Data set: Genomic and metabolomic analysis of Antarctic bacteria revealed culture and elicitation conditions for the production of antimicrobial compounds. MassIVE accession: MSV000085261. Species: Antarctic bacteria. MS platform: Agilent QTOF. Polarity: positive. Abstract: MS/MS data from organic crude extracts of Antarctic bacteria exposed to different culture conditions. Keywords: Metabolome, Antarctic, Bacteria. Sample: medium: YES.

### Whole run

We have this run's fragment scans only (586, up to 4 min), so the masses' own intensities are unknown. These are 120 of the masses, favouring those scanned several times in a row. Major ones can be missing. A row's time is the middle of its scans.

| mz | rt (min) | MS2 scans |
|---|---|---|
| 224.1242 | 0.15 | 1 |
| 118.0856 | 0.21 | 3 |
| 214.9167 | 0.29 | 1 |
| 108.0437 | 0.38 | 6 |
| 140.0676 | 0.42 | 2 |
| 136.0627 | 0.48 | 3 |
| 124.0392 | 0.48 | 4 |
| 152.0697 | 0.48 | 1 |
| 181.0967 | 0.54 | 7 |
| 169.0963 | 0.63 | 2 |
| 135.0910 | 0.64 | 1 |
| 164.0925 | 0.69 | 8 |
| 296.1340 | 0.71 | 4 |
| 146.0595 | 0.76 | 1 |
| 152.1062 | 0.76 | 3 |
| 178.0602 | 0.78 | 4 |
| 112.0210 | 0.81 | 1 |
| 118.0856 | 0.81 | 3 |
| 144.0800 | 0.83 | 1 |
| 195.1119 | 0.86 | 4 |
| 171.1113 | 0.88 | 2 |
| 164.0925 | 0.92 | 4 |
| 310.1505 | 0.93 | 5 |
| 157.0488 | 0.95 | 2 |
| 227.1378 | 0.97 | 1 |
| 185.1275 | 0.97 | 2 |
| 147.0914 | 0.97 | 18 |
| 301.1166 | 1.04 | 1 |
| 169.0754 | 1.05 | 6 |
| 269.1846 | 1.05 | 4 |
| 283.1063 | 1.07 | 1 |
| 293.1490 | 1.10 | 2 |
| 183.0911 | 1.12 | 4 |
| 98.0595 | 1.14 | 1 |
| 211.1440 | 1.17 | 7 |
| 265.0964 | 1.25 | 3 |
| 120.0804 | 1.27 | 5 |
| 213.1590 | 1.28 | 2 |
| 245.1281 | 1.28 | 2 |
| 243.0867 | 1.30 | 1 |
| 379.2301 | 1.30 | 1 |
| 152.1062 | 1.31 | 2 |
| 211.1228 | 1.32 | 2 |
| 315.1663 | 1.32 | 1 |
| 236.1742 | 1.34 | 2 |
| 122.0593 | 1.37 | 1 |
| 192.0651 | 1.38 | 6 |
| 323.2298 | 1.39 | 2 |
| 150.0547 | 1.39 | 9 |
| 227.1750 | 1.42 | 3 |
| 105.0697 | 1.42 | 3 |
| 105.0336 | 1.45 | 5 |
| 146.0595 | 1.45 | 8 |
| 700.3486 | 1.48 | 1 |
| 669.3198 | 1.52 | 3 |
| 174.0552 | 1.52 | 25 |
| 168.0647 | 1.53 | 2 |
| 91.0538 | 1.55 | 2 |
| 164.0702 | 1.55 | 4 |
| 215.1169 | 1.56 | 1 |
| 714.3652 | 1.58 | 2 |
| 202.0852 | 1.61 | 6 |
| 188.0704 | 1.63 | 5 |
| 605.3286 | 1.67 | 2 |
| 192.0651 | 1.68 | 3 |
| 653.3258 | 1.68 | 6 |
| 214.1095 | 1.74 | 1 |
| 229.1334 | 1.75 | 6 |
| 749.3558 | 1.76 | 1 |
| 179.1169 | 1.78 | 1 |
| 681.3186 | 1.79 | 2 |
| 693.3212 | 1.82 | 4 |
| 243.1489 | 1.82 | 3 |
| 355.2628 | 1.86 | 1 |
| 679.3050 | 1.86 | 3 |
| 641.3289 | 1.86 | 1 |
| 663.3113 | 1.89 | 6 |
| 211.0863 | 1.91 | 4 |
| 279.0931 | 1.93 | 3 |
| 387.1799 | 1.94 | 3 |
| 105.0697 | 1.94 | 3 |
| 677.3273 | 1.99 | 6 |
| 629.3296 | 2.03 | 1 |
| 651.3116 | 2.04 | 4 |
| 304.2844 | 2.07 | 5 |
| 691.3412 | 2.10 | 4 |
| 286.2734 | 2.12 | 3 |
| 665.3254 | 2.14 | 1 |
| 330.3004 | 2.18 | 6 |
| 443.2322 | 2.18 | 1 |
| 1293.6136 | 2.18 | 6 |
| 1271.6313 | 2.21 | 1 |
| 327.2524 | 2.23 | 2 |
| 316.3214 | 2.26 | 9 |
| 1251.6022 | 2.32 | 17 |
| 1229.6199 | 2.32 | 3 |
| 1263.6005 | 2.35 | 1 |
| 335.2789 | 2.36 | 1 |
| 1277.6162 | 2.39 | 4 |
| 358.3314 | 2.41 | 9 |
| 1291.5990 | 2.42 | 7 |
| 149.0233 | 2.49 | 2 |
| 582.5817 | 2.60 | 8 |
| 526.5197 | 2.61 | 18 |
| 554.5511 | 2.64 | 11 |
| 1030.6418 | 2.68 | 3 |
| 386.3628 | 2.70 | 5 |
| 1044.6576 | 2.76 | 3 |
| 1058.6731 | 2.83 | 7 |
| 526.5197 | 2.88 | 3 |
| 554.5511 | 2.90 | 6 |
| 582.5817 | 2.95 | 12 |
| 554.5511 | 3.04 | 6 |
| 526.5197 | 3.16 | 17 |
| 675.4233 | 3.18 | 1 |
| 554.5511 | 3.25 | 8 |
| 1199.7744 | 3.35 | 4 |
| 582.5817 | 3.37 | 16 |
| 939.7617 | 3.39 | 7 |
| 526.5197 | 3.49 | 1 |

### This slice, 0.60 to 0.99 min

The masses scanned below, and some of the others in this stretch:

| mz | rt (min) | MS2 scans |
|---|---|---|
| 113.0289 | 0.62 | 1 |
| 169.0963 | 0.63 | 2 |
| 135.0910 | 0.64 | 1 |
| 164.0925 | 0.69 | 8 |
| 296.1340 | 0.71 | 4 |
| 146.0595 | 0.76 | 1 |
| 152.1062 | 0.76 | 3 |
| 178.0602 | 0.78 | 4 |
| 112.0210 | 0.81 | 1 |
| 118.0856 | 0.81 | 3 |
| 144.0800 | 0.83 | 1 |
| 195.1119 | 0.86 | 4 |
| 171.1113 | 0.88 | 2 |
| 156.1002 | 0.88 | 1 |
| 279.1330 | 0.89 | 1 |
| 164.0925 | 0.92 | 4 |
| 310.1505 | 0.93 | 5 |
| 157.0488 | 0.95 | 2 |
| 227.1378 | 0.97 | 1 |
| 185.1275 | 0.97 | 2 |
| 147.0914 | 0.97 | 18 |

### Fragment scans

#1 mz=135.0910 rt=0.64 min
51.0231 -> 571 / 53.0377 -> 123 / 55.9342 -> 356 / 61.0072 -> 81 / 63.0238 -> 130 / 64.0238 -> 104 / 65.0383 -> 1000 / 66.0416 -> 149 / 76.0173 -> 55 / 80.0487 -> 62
Likely formula C8H10N2 ([M+H]+, ion C8H11N2+).
Possible structures for C8H10N2 [M+H]+ (probability):
- 8,9-diazatetracyclo[5.2.1.02,4.02,6]dec-8-ene, C1C2N=NC1C13CC1CC23 0.11
- benzyl(methyl)diazene, CN=NCc1ccccc1 0.09
- 6-ethynyl-1,2-diazaspiro[2.5]oct-1-ene, C#CC1CCC2(CC1)N=N2 0.04
- other 0.76
Peak formulas, by exact mass:
- 51.0231 C4H3+ (C4H8N2 lost)
- 53.0377 C4H5+ (C4H6N2 lost)
- 63.0238 C5H3+ (C3H8N2 lost)
- 65.0383 C5H5+ (C3H6N2 lost)
- 80.0487 C5H6N+ (C3H5N lost)

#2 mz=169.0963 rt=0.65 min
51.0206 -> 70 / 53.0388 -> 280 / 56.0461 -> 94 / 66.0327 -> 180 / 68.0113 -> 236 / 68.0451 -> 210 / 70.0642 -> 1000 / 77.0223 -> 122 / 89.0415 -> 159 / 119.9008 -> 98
Likely formula C8H12N2O2 ([M+H]+, ion C8H13N2O2+).
Peak formulas, by exact mass:
- 53.0388 C4H5+ (C4H8N2O2 lost)
- 66.0327 C4H4N+ (C4H9NO2 lost)
- 68.0113 C3H2NO+ (C5H11NO lost)
- 70.0642 C4H8N+ (C4H5NO2 lost)

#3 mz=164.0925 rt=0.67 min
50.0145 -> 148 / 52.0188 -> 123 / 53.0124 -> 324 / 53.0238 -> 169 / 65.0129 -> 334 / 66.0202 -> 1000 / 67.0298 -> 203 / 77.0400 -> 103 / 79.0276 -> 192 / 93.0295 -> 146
[M+H]+ of C7H9N5, probably 6-dimethylaminopurine, CN(C)c1ncnc2nc[nH]c12.
Possible structures for C7H9N5 [M+H]+ (probability):
- 6-dimethylaminopurine, CN(C)c1ncnc2nc[nH]c12 0.84
- other 0.16
Peak formulas, by exact mass:
- 52.0188 C3H2N+ (C4H8N4 lost)
- 53.0124 C2HN2+ (C5H9N3 lost)
- 65.0129 C3HN2+ (C4H9N3 lost)
- 67.0298 C3H3N2+ (C4H7N3 lost)
- 79.0276 C4H3N2+ (C3H7N3 lost)

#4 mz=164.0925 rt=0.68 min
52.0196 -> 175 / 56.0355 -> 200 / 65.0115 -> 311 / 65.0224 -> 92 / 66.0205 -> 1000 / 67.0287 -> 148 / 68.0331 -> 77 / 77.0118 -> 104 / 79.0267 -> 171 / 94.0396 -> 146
[M+H]+ of C7H9N5, probably 6-dimethylaminopurine, CN(C)c1ncnc2nc[nH]c12.
Possible structures for C7H9N5 [M+H]+ (probability):
- 6-dimethylaminopurine, CN(C)c1ncnc2nc[nH]c12 0.85
- other 0.15
Peak formulas, by exact mass:
- 52.0196 C3H2N+ (C4H8N4 lost)
- 67.0287 C3H3N2+ (C4H7N3 lost)
- 77.0118 C4HN2+ (C3H9N3 lost)
- 94.0396 C4H4N3+ (C3H6N2 lost)

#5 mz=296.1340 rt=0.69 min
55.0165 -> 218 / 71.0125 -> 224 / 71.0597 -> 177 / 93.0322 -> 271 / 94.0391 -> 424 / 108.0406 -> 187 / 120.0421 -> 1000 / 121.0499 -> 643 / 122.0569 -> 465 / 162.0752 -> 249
[M+H]+ of C12H17N5O4, probably N6,N6-Dimethyladenosine, CN(C)c1ncnc2c1ncn2C1OC(CO)C(O)C1O.
Possible structures for C12H17N5O4 [M+H]+ (probability):
- N6,N6-Dimethyladenosine, CN(C)c1ncnc2c1ncn2C1OC(CO)C(O)C1O 0.74
- other 0.26
Peak formulas, by exact mass:
- 71.0125 C3H3O2+
- 71.0597 C3H7N2+
- 93.0322 C6H5O+
- 94.0391 C4H4N3+
- 162.0752 C6H12NO4+ (C6H6N4 lost)

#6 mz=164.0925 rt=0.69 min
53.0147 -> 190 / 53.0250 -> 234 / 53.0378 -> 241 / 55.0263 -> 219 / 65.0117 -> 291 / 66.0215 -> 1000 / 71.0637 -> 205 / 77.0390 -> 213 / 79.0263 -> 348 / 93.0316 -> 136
[M+H]+ of C7H9N5, probably 6-dimethylaminopurine, CN(C)c1ncnc2nc[nH]c12.
Possible structures for C7H9N5 [M+H]+ (probability):
- 6-dimethylaminopurine, CN(C)c1ncnc2nc[nH]c12 0.81
- other 0.19
Peak formulas, by exact mass:
- 53.0147 C2HN2+ (C5H9N3 lost)
- 53.0378 C4H5+ (C3H5N5 lost)
- 65.0117 C3HN2+ (C4H9N3 lost)

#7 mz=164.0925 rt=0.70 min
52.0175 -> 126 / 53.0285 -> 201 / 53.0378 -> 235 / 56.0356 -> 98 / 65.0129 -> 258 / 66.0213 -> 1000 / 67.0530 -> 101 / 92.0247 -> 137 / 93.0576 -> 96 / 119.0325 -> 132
Likely formula C7H9N5 ([M+H]+, ion C7H10N5+).
Possible structures for C7H9N5 [M+H]+ (probability):
- 6-dimethylaminopurine, CN(C)c1ncnc2nc[nH]c12 0.19
- other 0.81
Peak formulas, by exact mass:
- 52.0175 C3H2N+ (C4H8N4 lost)
- 53.0378 C4H5+ (C3H5N5 lost)
- 65.0129 C3HN2+ (C4H9N3 lost)
- 92.0247 C4H2N3+ (C3H8N2 lost)

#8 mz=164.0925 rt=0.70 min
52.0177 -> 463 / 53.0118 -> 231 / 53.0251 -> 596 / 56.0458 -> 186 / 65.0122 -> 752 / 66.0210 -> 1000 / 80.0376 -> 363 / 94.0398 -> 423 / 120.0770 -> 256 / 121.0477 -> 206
[M+H]+ of C7H9N5, probably 6-dimethylaminopurine, CN(C)c1ncnc2nc[nH]c12. A better scan would help confirm this.
Possible structures for C7H9N5 [M+H]+ (probability):
- 6-dimethylaminopurine, CN(C)c1ncnc2nc[nH]c12 0.82
- other 0.18
Peak formulas, by exact mass:
- 52.0177 C3H2N+ (C4H8N4 lost)
- 53.0118 C2HN2+ (C5H9N3 lost)
- 65.0122 C3HN2+ (C4H9N3 lost)
- 94.0398 C4H4N3+ (C3H6N2 lost)

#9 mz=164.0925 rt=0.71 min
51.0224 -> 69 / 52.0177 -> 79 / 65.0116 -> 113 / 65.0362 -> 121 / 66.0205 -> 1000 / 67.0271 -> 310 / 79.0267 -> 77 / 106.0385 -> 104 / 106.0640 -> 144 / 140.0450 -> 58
[M+H]+ of C7H9N5; best candidate, uncertain: 6-dimethylaminopurine, CN(C)c1ncnc2nc[nH]c12.
Possible structures for C7H9N5 [M+H]+ (probability):
- 6-dimethylaminopurine, CN(C)c1ncnc2nc[nH]c12 0.68
- other 0.32
Peak formulas, by exact mass:
- 51.0224 C4H3+ (C3H7N5 lost)
- 52.0177 C3H2N+ (C4H8N4 lost)
- 65.0116 C3HN2+ (C4H9N3 lost)
- 106.0385 C5H4N3+ (C2H6N2 lost)

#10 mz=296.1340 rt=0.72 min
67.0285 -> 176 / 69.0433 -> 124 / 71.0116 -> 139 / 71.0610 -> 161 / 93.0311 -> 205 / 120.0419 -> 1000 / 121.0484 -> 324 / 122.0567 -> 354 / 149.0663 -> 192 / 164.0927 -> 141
[M+H]+ of C12H17N5O4, probably N6,N6-Dimethyladenosine, CN(C)c1ncnc2c1ncn2C1OC(CO)C(O)C1O.
Possible structures for C12H17N5O4 [M+H]+ (probability):
- N6,N6-Dimethyladenosine, CN(C)c1ncnc2c1ncn2C1OC(CO)C(O)C1O 0.74
- other 0.26
Peak formulas, by exact mass:
- 67.0285 C3H3N2+
- 69.0433 C3H5N2+
- 71.0116 C3H3O2+
- 71.0610 C3H7N2+
- 121.0484 C4H9O4+ (C8H9N5 lost)
- 164.0927 C7H10N5+ (piece *n1cnc2c(N(C)C)ncnc21)

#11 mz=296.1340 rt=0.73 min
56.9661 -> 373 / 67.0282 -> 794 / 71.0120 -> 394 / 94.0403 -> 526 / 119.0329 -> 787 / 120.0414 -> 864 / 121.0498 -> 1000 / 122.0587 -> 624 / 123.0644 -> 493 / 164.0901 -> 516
[M+H]+ of C12H17N5O4, probably N6,N6-Dimethyladenosine, CN(C)c1ncnc2c1ncn2C1OC(CO)C(O)C1O.
Possible structures (probability):
- N6,N6-Dimethyladenosine, CN(C)c1ncnc2c1ncn2C1OC(CO)C(O)C1O as [M+H]+ 0.79
- CN=c1c2ncn(C3OC(CO)C(O)C3O)c2ncn1C as [M]+ 0.07
- other 0.14
Peak formulas, by exact mass:
- 67.0282 C3H3N2+
- 71.0120 C3H3O2+
- 94.0403 C4H4N3+
- 119.0329 C4H7O4+ (C8H11N5 lost)
- 122.0587 C7H8NO+ (C5H10N4O3 lost)
- 123.0644 C4H11O4+ (C8H7N5 lost)
- 164.0901 C6H14NO4+ (C6H4N4 lost)

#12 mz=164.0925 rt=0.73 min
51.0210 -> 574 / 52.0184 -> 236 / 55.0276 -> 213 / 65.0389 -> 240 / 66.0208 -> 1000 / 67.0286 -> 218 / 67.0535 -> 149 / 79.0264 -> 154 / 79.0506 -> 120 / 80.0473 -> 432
Likely formula C7H9N5 ([M+H]+, ion C7H10N5+).
Peak formulas, by exact mass:
- 52.0184 C3H2N+ (C4H8N4 lost)
- 55.0276 C2H3N2+ (C5H7N3 lost)
- 67.0286 C3H3N2+ (C4H7N3 lost)

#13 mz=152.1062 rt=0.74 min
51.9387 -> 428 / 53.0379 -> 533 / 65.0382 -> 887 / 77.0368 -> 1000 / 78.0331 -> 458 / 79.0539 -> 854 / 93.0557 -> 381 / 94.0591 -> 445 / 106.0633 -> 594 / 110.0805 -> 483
Likely formula C9H13NO ([M+H]+, ion C9H14NO+).
Peak formulas, by exact mass:
- 53.0379 C4H5+ (C5H9NO lost)
- 65.0382 C5H5+ (C4H9NO lost)
- 77.0368 C6H5+ (C3H9NO lost)
- 78.0331 C5H4N+ (C4H10O lost)
- 79.0539 C6H7+ (C3H7NO lost)
- 106.0633 C7H8N+ (C2H6O lost)

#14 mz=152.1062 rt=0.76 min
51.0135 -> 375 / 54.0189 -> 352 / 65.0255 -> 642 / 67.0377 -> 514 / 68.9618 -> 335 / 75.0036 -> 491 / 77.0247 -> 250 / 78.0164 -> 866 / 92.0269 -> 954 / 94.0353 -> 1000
The ion is C9H14NO+. A better scan would help confirm this. Some main peaks are unassigned, so the spectrum may be mixed.

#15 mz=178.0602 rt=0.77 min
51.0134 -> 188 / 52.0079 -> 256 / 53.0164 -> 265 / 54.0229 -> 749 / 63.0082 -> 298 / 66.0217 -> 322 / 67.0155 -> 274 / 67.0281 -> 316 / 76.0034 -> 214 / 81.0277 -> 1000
Tentative composition C8H8N3O2+. A better scan would help confirm this. Some main peaks are unassigned, so the spectrum may be mixed.

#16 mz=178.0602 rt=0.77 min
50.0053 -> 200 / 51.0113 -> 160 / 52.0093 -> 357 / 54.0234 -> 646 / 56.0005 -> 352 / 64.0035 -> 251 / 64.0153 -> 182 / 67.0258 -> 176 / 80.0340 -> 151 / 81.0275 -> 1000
Tentative composition C8H8N3O2+. A better scan would help confirm this. Some main peaks are unassigned, so the spectrum may be mixed.

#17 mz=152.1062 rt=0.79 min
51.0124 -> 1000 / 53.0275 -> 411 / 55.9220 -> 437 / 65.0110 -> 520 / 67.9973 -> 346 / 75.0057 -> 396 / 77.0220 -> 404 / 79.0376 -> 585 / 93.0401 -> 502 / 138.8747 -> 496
The ion is C9H14NO+. A better scan would help confirm this. Some main peaks are unassigned, so the spectrum may be mixed.

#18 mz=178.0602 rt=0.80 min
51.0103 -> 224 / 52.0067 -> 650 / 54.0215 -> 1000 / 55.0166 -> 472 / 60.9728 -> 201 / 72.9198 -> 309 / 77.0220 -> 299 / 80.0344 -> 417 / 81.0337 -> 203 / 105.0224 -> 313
Tentative composition C8H8N3O2+.
Peak formulas, by exact mass:
- 55.0166 C3H3O+ (C5H5N3O lost)
- 81.0337 C5H5O+ (C3H3N3O lost)

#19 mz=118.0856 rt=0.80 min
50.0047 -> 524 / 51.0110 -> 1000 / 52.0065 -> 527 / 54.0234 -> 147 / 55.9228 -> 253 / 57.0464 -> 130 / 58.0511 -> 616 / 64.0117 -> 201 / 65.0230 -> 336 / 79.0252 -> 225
Tentative composition C5H12NO2+. A better scan would help confirm this. Some main peaks are unassigned, so the spectrum may be mixed.

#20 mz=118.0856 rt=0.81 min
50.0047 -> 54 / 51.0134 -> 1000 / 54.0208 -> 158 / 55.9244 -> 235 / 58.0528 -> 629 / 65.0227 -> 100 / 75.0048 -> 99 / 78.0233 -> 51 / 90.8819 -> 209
Tentative composition C5H12NO2+. Some main peaks are unassigned, so the spectrum may be mixed.

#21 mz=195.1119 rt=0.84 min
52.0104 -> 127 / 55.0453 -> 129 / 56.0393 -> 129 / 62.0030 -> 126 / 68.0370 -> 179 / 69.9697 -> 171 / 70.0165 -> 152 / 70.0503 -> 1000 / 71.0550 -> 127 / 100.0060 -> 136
Tentative composition C10H15N2O2+. A better scan would help confirm this. Some main peaks are unassigned, so the spectrum may be mixed.

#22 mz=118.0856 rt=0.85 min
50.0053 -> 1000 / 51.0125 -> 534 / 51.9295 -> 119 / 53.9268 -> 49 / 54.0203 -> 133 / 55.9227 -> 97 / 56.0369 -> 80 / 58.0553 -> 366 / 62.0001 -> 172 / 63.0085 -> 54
The ion is C5H12NO2+. A better scan would help confirm this. Some main peaks are unassigned, so the spectrum may be mixed.

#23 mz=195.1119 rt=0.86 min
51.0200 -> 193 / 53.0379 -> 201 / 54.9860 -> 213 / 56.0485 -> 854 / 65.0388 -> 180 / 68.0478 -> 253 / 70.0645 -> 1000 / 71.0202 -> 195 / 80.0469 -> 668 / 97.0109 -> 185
Tentative composition C10H15N2O2+.
Peak formulas, by exact mass:
- 53.0379 C4H5+ (C6H10N2O2 lost)
- 56.0485 C3H6N+ (C7H9NO2 lost)
- 65.0388 C5H5+ (C5H10N2O2 lost)
- 68.0478 C4H6N+ (C6H9NO2 lost)
- 70.0645 C4H8N+ (C6H7NO2 lost)

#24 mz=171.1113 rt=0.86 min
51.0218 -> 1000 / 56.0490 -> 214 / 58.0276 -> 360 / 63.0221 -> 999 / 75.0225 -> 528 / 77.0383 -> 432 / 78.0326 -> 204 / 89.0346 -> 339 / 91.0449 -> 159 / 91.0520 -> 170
The ion is C8H15N2O2+. A better scan would help confirm this.
Peak formulas, by exact mass:
- 51.0218 C4H3+ (C4H12N2O2 lost)
- 56.0490 C3H6N+ (C5H9NO2 lost)
- 58.0276 C2H4NO+ (C6H11NO lost)
- 63.0221 C5H3+
- 77.0383 C6H5+
- 78.0326 C5H4N+
- 89.0346 C2H5N2O2+ (C6H10 lost)

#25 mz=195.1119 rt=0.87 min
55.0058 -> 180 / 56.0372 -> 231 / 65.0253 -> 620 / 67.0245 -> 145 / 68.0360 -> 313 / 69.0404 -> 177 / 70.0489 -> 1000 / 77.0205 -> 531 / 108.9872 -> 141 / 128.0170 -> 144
Tentative composition C10H15N2O2+. A better scan would help confirm this. Some main peaks are unassigned, so the spectrum may be mixed.

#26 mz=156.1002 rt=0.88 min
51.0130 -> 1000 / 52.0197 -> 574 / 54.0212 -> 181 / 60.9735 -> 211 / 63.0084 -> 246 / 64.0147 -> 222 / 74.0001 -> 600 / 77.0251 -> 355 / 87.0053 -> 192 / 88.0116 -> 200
Tentative composition C8H14NO2+. A better scan would help confirm this. Some main peaks are unassigned, so the spectrum may be mixed.

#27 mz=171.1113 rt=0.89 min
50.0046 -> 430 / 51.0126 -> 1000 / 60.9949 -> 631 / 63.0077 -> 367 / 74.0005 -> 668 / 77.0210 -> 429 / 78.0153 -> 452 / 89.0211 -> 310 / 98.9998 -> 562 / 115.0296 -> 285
Tentative composition C8H15N2O2+. A better scan would help confirm this. Some main peaks are unassigned, so the spectrum may be mixed.

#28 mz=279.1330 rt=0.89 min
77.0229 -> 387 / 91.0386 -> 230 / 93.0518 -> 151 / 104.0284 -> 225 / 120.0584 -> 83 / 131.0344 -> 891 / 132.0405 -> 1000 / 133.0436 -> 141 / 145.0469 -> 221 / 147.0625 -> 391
[M+H]+ of C14H18N2O4, probably alpha-ribazole, Cc1cc2ncn(C3OC(CO)C(O)C3O)c2cc1C. A better scan would help confirm this.
Possible structures for C14H18N2O4 [M+H]+ (probability):
- alpha-ribazole, Cc1cc2ncn(C3OC(CO)C(O)C3O)c2cc1C 0.72
- 2-(5,6-dimethylbenzimidazol-1-yl)oxane-3,4,5-triol, Cc1cc2ncn(C3OCC(O)C(O)C3O)c2cc1C 0.04
- other 0.24
Peak formulas, by exact mass:
- 77.0229 C2H5O3+
- 91.0386 C3H7O3+ (C11H12N2O lost)
- 131.0344 C5H7O4+ (C9H12N2 lost)

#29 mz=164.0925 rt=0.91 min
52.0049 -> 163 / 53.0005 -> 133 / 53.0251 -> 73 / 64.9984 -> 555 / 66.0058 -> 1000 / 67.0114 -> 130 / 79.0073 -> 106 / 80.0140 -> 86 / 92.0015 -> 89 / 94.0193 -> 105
The ion is C7H10N5+. A better scan would help confirm this. Some main peaks are unassigned, so the spectrum may be mixed.

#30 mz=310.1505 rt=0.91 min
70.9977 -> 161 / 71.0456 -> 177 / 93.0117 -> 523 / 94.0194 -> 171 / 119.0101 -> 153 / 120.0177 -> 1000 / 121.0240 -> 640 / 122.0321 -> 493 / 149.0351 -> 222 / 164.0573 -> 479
Likely formula C13H19N5O4 ([M+H]+, ion C13H20N5O4+). Class: Purine nucleosides. A better scan would help confirm this.
Possible structures for C13H19N5O4 [M+H]+ (probability):
- COC1C(CO)OC(n2cnc3c(N(C)C)ncnc32)C1O 0.12
- COC1C(O)C(CO)OC1n1cnc2c(N(C)C)ncnc21 0.04
- COCC1OC(n2cnc3c(N(C)C)ncnc32)C(O)C1O (in silico) 0.04
- other 0.80
Peak formulas, by exact mass:
- 121.0240 C2H5N2O4+ (C11H15N3 lost)
- 149.0351 C7H5N2O2+ (C6H15N3O2 lost)

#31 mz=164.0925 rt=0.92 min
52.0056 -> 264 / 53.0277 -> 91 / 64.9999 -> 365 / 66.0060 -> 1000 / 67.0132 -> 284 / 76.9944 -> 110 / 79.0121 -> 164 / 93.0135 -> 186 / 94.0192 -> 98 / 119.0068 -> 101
Tentative composition C7H10N5+. A better scan would help confirm this. Some main peaks are unassigned, so the spectrum may be mixed.

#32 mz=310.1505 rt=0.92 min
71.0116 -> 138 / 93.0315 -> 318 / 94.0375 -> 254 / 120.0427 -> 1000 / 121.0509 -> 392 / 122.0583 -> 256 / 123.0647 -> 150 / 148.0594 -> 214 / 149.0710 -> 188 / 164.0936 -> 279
Tentatively COC1C(CO)OC(n2cnc3c(N(C)C)ncnc32)C1O or a related isomer (C13H19N5O4, [M+H]+).
Possible structures for C13H19N5O4 [M+H]+ (probability):
- COC1C(CO)OC(n2cnc3c(N(C)C)ncnc32)C1O 0.14
- COC1C(O)C(CO)OC1n1cnc2c(N(C)C)ncnc21 0.05
- COCC1OC(n2cnc3c(N(C)C)ncnc32)C(O)C1O (in silico) 0.05
- other 0.76
Peak formulas, by exact mass:
- 71.0116 C3H3O2+
- 121.0509 C5H5N4+ (C8H15NO4 lost)
- 148.0594 C5H10NO4+ (C8H10N4 lost)
- 149.0710 C8H9N2O+ (C5H11N3O3 lost)
- 164.0936 C7H10N5+ (C6H10O4 lost)

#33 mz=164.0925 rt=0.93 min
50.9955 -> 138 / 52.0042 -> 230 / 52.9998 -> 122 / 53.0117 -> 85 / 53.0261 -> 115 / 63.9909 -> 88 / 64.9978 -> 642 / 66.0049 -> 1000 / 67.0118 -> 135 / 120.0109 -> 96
The ion is C7H10N5+. A better scan would help confirm this. Some main peaks are unassigned, so the spectrum may be mixed.

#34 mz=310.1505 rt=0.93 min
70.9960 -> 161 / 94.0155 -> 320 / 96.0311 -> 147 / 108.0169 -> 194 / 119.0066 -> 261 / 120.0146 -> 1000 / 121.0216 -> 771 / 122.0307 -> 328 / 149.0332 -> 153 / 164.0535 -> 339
Likely formula C13H19N5O4 ([M+H]+, ion C13H20N5O4+). A better scan would help confirm this.
Possible structures for C13H19N5O4 [M+H]+ (probability):
- COC1C(CO)OC(n2cnc3c(N(C)C)ncnc32)C1O 0.12
- COC1C(O)C(CO)OC1n1cnc2c(N(C)C)ncnc21 0.04
- COCC1OC(n2cnc3c(N(C)C)ncnc32)C(O)C1O (in silico) 0.04
- other 0.80
Peak formulas, by exact mass:
- 149.0332 C7H5N2O2+ (C6H15N3O2 lost)

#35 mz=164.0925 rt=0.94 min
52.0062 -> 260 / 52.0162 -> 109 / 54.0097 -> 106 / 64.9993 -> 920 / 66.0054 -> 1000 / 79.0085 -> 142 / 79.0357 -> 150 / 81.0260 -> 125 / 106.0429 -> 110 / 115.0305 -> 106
Tentative composition C7H10N5+. A better scan would help confirm this. Some main peaks are unassigned, so the spectrum may be mixed.

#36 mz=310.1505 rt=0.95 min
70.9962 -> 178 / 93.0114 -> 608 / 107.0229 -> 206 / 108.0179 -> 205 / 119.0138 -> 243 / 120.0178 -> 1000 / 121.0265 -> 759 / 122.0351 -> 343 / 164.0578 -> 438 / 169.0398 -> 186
Likely formula C13H19N5O4 ([M+H]+, ion C13H20N5O4+). Class: Purine nucleosides. A better scan would help confirm this.
Possible structures for C13H19N5O4 [M+H]+ (probability):
- COC1C(CO)OC(n2cnc3c(N(C)C)ncnc32)C1O 0.12
- COC1C(O)C(CO)OC1n1cnc2c(N(C)C)ncnc21 0.04
- COCC1OC(n2cnc3c(N(C)C)ncnc32)C(O)C1O (in silico) 0.04
- other 0.80
Peak formulas, by exact mass:
- 107.0229 C5H3N2O+
- 108.0179 C4H2N3O+
- 122.0351 C5H4N3O+ (C8H16N2O3 lost)

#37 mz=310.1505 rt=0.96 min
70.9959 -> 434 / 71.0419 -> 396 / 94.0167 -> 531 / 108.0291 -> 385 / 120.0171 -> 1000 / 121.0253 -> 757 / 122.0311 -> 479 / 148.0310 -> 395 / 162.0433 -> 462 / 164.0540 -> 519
Likely formula C13H19N5O4 ([M+H]+, ion C13H20N5O4+). A better scan would help confirm this.
Possible structures for C13H19N5O4 [M+H]+ (probability):
- COC1C(CO)OC(n2cnc3c(N(C)C)ncnc32)C1O 0.12
- COC1C(O)C(CO)OC1n1cnc2c(N(C)C)ncnc21 0.04
- COCC1OC(n2cnc3c(N(C)C)ncnc32)C(O)C1O (in silico) 0.04
- other 0.80
Peak formulas, by exact mass:
- 121.0253 C2H5N2O4+ (C11H15N3 lost)

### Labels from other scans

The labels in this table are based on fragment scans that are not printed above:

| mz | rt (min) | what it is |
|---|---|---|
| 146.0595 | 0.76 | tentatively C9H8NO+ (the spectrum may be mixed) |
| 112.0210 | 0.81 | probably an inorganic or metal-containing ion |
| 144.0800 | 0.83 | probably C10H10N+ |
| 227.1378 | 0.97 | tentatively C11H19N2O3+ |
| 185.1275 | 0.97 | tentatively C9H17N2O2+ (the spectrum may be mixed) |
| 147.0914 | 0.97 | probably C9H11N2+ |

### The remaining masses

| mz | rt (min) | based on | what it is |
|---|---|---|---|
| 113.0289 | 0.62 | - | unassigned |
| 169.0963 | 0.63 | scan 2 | probably C8H12N2O2 [M+H]+ |
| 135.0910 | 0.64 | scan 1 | probably C8H10N2 [M+H]+ |
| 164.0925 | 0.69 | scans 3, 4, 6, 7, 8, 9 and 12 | likely 6-dimethylaminopurine, C7H9N5 [M+H]+ |
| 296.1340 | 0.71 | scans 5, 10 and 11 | likely N6,N6-Dimethyladenosine, C12H17N5O4 [M+H]+ |
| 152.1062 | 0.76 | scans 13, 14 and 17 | probably C9H13NO [M+H]+ |
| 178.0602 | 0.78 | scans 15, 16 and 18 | tentatively C8H8N3O2+ (the spectrum may be mixed) |
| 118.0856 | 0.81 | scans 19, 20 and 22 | tentatively C5H12NO2+ (the spectrum may be mixed) |
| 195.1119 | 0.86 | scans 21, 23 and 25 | tentatively C10H15N2O2+ (the spectrum may be mixed) |
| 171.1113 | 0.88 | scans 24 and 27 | probably C8H15N2O2+ |
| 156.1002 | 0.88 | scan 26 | tentatively C8H14NO2+ (the spectrum may be mixed) |
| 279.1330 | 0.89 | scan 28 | likely alpha-ribazole, C14H18N2O4 [M+H]+ |
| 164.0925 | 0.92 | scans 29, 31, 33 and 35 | probably C7H10N5+ (the spectrum may be mixed) |
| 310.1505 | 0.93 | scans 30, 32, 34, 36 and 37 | tentatively COC1C(CO)OC(n2cnc3c(N(C)C)ncnc32)C1O or an isomer, C13H19N5O4 [M+H]+ |
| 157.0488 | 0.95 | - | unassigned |